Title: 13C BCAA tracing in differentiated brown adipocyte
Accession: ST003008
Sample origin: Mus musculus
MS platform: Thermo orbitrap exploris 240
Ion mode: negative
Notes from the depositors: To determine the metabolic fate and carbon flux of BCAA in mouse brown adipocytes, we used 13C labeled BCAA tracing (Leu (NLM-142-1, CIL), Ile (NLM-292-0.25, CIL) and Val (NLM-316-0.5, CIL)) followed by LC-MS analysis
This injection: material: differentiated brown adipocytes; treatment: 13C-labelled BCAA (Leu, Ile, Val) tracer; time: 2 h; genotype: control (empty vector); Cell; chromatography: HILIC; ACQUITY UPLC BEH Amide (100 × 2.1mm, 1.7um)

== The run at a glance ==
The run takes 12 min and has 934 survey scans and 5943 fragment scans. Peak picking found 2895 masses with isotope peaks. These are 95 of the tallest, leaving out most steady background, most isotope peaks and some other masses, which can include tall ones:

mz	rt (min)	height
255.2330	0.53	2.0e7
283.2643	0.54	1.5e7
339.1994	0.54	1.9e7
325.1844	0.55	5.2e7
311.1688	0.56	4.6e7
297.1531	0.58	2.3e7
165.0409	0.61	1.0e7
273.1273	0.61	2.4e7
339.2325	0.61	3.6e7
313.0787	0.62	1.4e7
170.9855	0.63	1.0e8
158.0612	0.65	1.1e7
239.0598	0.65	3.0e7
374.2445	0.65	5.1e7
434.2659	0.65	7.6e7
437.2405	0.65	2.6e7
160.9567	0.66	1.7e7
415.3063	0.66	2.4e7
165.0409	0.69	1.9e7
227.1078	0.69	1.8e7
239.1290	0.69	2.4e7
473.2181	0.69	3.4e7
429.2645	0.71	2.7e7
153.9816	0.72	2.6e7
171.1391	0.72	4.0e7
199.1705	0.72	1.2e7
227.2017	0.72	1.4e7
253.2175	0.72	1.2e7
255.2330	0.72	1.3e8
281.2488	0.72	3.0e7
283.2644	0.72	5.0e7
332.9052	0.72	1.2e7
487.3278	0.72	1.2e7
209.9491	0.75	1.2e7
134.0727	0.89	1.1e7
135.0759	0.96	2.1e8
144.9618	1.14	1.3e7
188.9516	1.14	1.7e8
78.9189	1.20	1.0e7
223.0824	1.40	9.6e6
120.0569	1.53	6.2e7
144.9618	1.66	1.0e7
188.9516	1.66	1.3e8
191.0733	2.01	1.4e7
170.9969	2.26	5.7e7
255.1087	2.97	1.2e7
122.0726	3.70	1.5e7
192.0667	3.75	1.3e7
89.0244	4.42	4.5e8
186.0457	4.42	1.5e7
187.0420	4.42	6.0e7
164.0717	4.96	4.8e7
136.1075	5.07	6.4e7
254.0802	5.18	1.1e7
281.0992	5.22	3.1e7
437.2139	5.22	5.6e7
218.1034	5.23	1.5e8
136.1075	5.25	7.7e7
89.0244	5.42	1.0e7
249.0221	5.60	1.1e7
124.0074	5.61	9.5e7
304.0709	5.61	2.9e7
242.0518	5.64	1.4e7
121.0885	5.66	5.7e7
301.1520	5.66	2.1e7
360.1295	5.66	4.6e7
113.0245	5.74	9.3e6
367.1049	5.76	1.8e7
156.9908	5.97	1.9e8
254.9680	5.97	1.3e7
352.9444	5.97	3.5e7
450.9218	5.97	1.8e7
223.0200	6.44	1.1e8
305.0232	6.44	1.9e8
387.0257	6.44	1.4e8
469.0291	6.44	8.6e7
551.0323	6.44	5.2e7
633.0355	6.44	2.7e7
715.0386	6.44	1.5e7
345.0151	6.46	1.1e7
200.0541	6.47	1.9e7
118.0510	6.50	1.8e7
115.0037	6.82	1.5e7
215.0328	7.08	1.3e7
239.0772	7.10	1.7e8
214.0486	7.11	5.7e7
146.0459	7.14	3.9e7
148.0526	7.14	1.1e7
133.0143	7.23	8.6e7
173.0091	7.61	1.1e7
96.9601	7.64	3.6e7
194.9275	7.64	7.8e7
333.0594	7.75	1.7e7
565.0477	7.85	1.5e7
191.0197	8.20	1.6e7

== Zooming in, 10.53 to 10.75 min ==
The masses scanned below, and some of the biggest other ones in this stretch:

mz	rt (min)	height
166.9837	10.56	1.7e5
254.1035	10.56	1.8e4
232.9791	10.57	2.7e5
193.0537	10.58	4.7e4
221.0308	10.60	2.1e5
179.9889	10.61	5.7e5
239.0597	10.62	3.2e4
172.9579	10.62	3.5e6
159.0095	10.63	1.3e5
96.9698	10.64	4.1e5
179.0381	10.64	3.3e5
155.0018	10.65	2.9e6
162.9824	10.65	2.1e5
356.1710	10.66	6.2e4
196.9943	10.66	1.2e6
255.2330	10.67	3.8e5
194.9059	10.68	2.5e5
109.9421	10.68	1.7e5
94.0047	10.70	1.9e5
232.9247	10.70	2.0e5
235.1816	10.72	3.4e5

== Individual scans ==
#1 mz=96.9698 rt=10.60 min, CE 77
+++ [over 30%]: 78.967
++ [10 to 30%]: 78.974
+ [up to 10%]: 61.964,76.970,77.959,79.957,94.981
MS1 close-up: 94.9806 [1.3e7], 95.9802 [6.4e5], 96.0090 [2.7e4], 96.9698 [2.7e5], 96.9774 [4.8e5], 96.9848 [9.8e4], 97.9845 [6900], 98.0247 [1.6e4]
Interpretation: Reads as inorganic or metal-containing ion. The spectrum may be mixed.

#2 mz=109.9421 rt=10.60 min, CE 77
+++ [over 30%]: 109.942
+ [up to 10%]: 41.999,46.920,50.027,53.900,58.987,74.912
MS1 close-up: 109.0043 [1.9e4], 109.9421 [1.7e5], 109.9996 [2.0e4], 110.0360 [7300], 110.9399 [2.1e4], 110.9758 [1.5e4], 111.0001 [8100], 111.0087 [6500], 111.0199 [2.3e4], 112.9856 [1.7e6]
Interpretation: Reads as inorganic or metal-containing ion.

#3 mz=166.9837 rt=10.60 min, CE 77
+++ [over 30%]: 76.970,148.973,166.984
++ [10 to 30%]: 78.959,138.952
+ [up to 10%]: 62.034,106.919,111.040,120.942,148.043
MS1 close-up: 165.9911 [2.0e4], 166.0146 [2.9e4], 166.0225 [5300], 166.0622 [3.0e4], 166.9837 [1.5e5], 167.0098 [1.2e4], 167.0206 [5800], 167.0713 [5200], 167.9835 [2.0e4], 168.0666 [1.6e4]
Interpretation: Reads as inorganic or metal-containing ion.

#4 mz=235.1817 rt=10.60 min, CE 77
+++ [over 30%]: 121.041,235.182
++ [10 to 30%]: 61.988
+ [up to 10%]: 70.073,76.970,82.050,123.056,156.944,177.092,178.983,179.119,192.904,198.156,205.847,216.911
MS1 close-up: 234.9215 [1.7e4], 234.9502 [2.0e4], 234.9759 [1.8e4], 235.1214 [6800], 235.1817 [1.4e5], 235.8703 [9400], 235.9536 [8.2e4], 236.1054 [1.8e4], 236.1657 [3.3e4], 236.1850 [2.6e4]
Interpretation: Precursor loses C4H8 to 179.119. Low-mass fragments fit 123.056 C6H7N2O-. Formula: undetermined. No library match.

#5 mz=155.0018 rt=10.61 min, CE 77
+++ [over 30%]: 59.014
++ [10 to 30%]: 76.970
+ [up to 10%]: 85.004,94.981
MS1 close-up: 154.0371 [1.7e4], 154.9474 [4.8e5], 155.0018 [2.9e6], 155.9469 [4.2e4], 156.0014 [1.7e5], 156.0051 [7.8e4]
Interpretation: Best ion formula, uncertain: C3H7O5S-. This spectrum alone may not be enough to confirm it.
Assigned peaks:
94.981 = CH3O3S- loss of C2H4O2
76.970 = CHO2S- loss of C2H6O3
59.014 = C2H3O2- loss of CH4O3S
Structure candidates for C3H8O5S [M-H]-, most likely first:
LLQ, O=S(=O)(O)CC(O)CO: 0.45
2,2-dihydroxypropane-1-sulfonic acid, CC(O)(O)CS(=O)(=O)O: 0.03
something else: 0.52

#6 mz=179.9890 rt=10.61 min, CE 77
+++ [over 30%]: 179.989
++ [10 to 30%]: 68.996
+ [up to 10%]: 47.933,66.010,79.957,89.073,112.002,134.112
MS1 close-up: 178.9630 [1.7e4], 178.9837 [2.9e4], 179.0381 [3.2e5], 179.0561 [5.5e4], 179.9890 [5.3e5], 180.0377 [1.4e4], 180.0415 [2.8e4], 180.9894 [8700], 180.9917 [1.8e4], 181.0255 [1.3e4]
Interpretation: Ion C3F6NO-, likely [M-H]- of C3HF6NO; structure open. A better scan would help confirm this.
Assigned peaks:
179.989 = precursor
68.996 = CF3-
Structure candidates for C3HF6NO [M-H]-, most likely first:
N-(1,1,1,3,3,3-hexafluoropropan-2-ylidene)hydroxylamine, ON=C(C(F)(F)F)C(F)(F)F: 0.21
2,2,2-trifluoro-N-(trifluoromethyl)acetamide, O=C(NC(F)(F)F)C(F)(F)F: 0.20
something else: 0.59

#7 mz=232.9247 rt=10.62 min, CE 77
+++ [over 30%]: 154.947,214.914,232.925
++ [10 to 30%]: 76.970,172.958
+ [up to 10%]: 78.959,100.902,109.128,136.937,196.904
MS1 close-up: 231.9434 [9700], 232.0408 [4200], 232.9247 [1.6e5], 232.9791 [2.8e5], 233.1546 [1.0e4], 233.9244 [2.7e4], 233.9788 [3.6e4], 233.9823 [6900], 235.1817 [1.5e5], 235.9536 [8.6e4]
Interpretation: Reads as inorganic or metal-containing ion. The spectrum may be mixed.

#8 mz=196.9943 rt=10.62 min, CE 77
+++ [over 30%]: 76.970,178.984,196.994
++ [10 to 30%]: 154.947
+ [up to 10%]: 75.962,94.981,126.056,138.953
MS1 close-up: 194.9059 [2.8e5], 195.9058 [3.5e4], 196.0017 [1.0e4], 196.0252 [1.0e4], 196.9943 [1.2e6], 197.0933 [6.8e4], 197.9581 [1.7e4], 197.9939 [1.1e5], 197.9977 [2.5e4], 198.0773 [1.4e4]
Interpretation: Reads as inorganic or metal-containing ion.

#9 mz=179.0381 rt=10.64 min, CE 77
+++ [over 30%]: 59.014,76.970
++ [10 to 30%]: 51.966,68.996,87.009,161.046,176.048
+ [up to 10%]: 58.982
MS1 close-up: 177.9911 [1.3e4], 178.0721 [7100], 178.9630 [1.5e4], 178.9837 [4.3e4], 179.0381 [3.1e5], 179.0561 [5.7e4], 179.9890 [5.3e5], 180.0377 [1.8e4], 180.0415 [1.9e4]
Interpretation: Tentative formulas, best first: C6H11O4S- 0.88. The first would be C6H12O4S as [M-H]-. Under C6H11O4S-: fragments: 87.009 C3H3O3-, 76.970 CHO2S-, 59.014 C2H3O2-. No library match.

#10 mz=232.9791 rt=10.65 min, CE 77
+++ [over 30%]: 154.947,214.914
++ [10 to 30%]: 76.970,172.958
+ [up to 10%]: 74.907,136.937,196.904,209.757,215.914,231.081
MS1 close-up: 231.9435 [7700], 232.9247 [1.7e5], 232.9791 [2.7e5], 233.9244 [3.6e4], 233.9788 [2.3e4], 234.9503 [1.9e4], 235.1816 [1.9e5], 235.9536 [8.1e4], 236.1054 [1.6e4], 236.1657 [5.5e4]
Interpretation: Reads as inorganic or metal-containing ion.

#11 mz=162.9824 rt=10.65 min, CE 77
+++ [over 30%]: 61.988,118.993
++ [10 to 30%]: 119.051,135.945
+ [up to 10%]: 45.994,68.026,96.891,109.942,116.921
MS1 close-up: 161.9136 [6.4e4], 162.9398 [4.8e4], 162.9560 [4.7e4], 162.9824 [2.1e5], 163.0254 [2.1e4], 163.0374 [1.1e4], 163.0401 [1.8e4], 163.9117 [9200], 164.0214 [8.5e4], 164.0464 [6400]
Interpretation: Best ion formula, uncertain: C3F5O2-.
Assigned peaks:
118.993 = C2F5- loss of CO2

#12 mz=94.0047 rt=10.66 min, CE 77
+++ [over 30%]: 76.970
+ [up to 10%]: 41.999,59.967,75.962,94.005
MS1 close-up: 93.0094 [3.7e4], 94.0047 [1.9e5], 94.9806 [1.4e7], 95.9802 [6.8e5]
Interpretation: Reads as inorganic or metal-containing ion.

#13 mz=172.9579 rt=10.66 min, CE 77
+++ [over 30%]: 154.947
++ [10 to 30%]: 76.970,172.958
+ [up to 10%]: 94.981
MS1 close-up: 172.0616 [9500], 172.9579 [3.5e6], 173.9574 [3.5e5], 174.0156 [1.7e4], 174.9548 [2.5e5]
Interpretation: Reads as inorganic or metal-containing ion.

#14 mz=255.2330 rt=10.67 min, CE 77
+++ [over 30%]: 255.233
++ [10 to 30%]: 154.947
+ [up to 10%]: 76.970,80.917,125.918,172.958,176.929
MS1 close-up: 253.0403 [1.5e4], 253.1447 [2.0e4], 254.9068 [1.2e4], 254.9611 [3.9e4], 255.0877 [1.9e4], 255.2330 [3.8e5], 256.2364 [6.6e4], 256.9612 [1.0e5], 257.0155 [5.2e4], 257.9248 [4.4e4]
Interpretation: The ion is C16H31O2-.

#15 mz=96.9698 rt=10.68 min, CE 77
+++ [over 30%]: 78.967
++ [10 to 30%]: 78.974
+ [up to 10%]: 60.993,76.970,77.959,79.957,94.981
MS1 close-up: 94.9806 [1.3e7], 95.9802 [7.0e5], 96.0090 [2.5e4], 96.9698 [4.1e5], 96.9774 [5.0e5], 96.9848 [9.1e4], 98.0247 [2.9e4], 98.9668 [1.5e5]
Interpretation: Reads as inorganic or metal-containing ion. The spectrum may be mixed.

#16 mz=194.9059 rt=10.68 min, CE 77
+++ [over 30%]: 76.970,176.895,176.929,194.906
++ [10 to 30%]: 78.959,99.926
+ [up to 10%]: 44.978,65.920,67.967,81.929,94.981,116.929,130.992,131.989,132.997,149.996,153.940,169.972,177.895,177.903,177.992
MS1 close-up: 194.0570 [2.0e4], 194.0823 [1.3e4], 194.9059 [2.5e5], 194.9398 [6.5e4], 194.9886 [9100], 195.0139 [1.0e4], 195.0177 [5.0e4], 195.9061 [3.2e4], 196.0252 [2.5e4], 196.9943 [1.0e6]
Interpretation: Reads as inorganic or metal-containing ion.

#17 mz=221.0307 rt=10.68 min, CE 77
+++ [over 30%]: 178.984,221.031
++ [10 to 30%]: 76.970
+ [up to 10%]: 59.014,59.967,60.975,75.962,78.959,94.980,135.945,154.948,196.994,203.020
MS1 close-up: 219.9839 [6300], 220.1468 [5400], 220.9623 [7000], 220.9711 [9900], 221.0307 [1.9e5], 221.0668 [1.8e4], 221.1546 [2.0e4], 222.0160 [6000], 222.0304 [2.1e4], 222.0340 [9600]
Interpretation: Reads as inorganic or metal-containing ion.

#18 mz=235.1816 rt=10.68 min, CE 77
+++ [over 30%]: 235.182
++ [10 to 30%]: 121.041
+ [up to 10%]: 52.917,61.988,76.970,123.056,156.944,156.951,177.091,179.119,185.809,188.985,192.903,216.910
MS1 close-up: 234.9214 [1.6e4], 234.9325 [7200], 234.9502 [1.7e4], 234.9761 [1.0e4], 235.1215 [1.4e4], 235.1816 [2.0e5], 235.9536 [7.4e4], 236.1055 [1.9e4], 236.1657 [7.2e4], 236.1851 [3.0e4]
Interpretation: Precursor loses C4H8 to 179.119. Low-mass fragments fit 123.056 C6H7N2O-. Formula: undetermined. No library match.

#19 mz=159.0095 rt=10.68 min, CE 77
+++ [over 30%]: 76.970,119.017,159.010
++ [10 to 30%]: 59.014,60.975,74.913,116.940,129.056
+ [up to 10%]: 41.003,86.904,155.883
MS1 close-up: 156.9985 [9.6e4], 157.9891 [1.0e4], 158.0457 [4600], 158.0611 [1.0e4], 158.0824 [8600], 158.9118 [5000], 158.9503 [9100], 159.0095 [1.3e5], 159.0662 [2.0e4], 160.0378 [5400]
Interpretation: Formula: undetermined. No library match.

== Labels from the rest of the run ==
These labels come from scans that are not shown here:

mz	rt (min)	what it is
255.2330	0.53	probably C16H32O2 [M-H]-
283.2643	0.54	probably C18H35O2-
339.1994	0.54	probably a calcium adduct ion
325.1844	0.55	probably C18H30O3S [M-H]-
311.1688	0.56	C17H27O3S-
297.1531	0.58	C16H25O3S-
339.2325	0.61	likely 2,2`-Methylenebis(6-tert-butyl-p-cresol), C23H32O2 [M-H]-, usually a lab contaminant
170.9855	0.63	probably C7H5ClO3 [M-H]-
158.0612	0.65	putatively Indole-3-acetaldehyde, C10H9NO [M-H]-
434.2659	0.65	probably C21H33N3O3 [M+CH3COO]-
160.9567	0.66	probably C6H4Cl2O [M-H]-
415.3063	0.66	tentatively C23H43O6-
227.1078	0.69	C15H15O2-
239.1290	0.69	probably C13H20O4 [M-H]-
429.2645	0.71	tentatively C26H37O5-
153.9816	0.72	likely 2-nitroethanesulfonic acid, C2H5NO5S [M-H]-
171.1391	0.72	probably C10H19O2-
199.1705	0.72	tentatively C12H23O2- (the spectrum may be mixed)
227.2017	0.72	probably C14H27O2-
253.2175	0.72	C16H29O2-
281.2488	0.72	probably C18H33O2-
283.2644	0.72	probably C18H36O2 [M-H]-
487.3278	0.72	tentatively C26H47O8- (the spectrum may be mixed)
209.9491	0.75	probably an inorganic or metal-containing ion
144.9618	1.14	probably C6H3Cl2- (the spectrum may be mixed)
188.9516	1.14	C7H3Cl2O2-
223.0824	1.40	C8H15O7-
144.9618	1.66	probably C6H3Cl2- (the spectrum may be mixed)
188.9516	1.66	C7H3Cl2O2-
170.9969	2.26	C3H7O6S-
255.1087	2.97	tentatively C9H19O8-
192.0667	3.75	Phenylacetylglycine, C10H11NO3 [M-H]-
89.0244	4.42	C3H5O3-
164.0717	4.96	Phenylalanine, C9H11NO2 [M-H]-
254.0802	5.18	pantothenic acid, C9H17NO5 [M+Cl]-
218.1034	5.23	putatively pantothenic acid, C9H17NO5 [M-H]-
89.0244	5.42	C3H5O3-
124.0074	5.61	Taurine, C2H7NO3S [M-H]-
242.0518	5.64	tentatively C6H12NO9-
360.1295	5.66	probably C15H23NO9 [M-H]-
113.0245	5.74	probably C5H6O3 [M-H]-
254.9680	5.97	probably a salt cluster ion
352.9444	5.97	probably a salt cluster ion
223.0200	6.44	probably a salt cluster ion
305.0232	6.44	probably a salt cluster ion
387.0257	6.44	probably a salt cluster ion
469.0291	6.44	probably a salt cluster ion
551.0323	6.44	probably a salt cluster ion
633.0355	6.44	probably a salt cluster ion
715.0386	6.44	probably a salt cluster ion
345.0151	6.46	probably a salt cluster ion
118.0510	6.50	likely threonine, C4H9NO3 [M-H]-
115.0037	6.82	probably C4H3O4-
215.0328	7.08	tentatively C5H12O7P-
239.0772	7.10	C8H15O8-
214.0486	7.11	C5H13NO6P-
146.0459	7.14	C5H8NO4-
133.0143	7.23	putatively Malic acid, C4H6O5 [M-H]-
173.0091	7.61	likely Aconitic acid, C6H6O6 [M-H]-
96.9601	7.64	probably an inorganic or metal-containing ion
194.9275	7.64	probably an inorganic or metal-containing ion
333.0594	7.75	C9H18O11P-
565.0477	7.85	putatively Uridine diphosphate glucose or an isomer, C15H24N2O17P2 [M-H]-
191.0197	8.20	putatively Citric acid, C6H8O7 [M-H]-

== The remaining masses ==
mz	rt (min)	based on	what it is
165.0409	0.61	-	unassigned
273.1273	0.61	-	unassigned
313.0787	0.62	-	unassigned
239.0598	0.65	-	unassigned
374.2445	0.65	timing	probably [M-H]- of the molecule that gives 434.2659 (C21H33N3O3)
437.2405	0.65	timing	probably [M+NO3]- of the molecule that gives 434.2659 (C21H33N3O3)
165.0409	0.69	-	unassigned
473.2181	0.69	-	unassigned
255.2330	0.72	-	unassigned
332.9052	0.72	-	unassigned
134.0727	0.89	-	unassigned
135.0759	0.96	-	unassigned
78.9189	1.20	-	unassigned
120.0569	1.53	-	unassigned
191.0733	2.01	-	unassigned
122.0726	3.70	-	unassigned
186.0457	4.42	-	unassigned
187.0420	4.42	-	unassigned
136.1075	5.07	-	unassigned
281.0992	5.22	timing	probably [M+NO3]- of the molecule that gives 218.1034 (putatively pantothenic acid)
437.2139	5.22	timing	probably [2M-H]- of the molecule that gives 218.1034 (putatively pantothenic acid)
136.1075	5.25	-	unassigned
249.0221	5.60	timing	probably [2M-H]- of the molecule that gives 124.0074 (Taurine)
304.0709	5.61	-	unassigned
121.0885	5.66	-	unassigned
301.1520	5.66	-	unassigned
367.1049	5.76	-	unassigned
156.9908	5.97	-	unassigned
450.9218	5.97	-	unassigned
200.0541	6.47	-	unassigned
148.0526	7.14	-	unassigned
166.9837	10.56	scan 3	probably an inorganic or metal-containing ion
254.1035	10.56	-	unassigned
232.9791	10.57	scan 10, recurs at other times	probably an inorganic or metal-containing ion (perhaps background, or a peak's tail)
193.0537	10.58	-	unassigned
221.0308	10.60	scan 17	probably an inorganic or metal-containing ion
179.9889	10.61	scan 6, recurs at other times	probably C3HF6NO [M-H]- (perhaps background, or a peak's tail)
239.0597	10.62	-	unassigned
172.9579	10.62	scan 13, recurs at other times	probably an inorganic or metal-containing ion (perhaps background, or a peak's tail)
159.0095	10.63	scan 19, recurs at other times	unassigned (perhaps background, or a peak's tail)
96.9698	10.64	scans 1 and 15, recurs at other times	probably an inorganic or metal-containing ion (perhaps background, or a peak's tail)
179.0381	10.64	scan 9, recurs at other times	unassigned (perhaps background, or a peak's tail)
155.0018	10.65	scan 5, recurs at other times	tentatively C3H7O5S- (perhaps background, or a peak's tail)
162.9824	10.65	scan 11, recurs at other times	tentatively C3F5O2- (perhaps background, or a peak's tail)
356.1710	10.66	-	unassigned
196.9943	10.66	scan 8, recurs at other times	probably an inorganic or metal-containing ion (perhaps background, or a peak's tail)
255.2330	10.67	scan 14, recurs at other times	probably C16H31O2- (perhaps background, or a peak's tail)
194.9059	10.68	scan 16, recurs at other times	probably an inorganic or metal-containing ion (perhaps background, or a peak's tail)
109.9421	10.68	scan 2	probably an inorganic or metal-containing ion
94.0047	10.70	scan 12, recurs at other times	probably an inorganic or metal-containing ion (perhaps background, or a peak's tail)
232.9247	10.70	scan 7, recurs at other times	probably an inorganic or metal-containing ion (perhaps background, or a peak's tail)
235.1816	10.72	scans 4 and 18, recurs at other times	unassigned (perhaps background, or a peak's tail)

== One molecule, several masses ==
- At 0.65 min, 3 masses probably come from one molecule, C21H33N3O3: 434.2659 [M+CH3COO]-, 374.2445 [M-H]- and 437.2405 [M+NO3]-.
- At 5.23 min, 3 masses probably come from one molecule, putatively pantothenic acid (C9H17NO5): 218.1034 [M-H]-, 281.0992 [M+NO3]- and 437.2139 [2M-H]-.
- At 5.61 min, 2 masses probably come from one molecule, Taurine (C2H7NO3S): 124.0074 [M-H]- and 249.0221 [2M-H]-.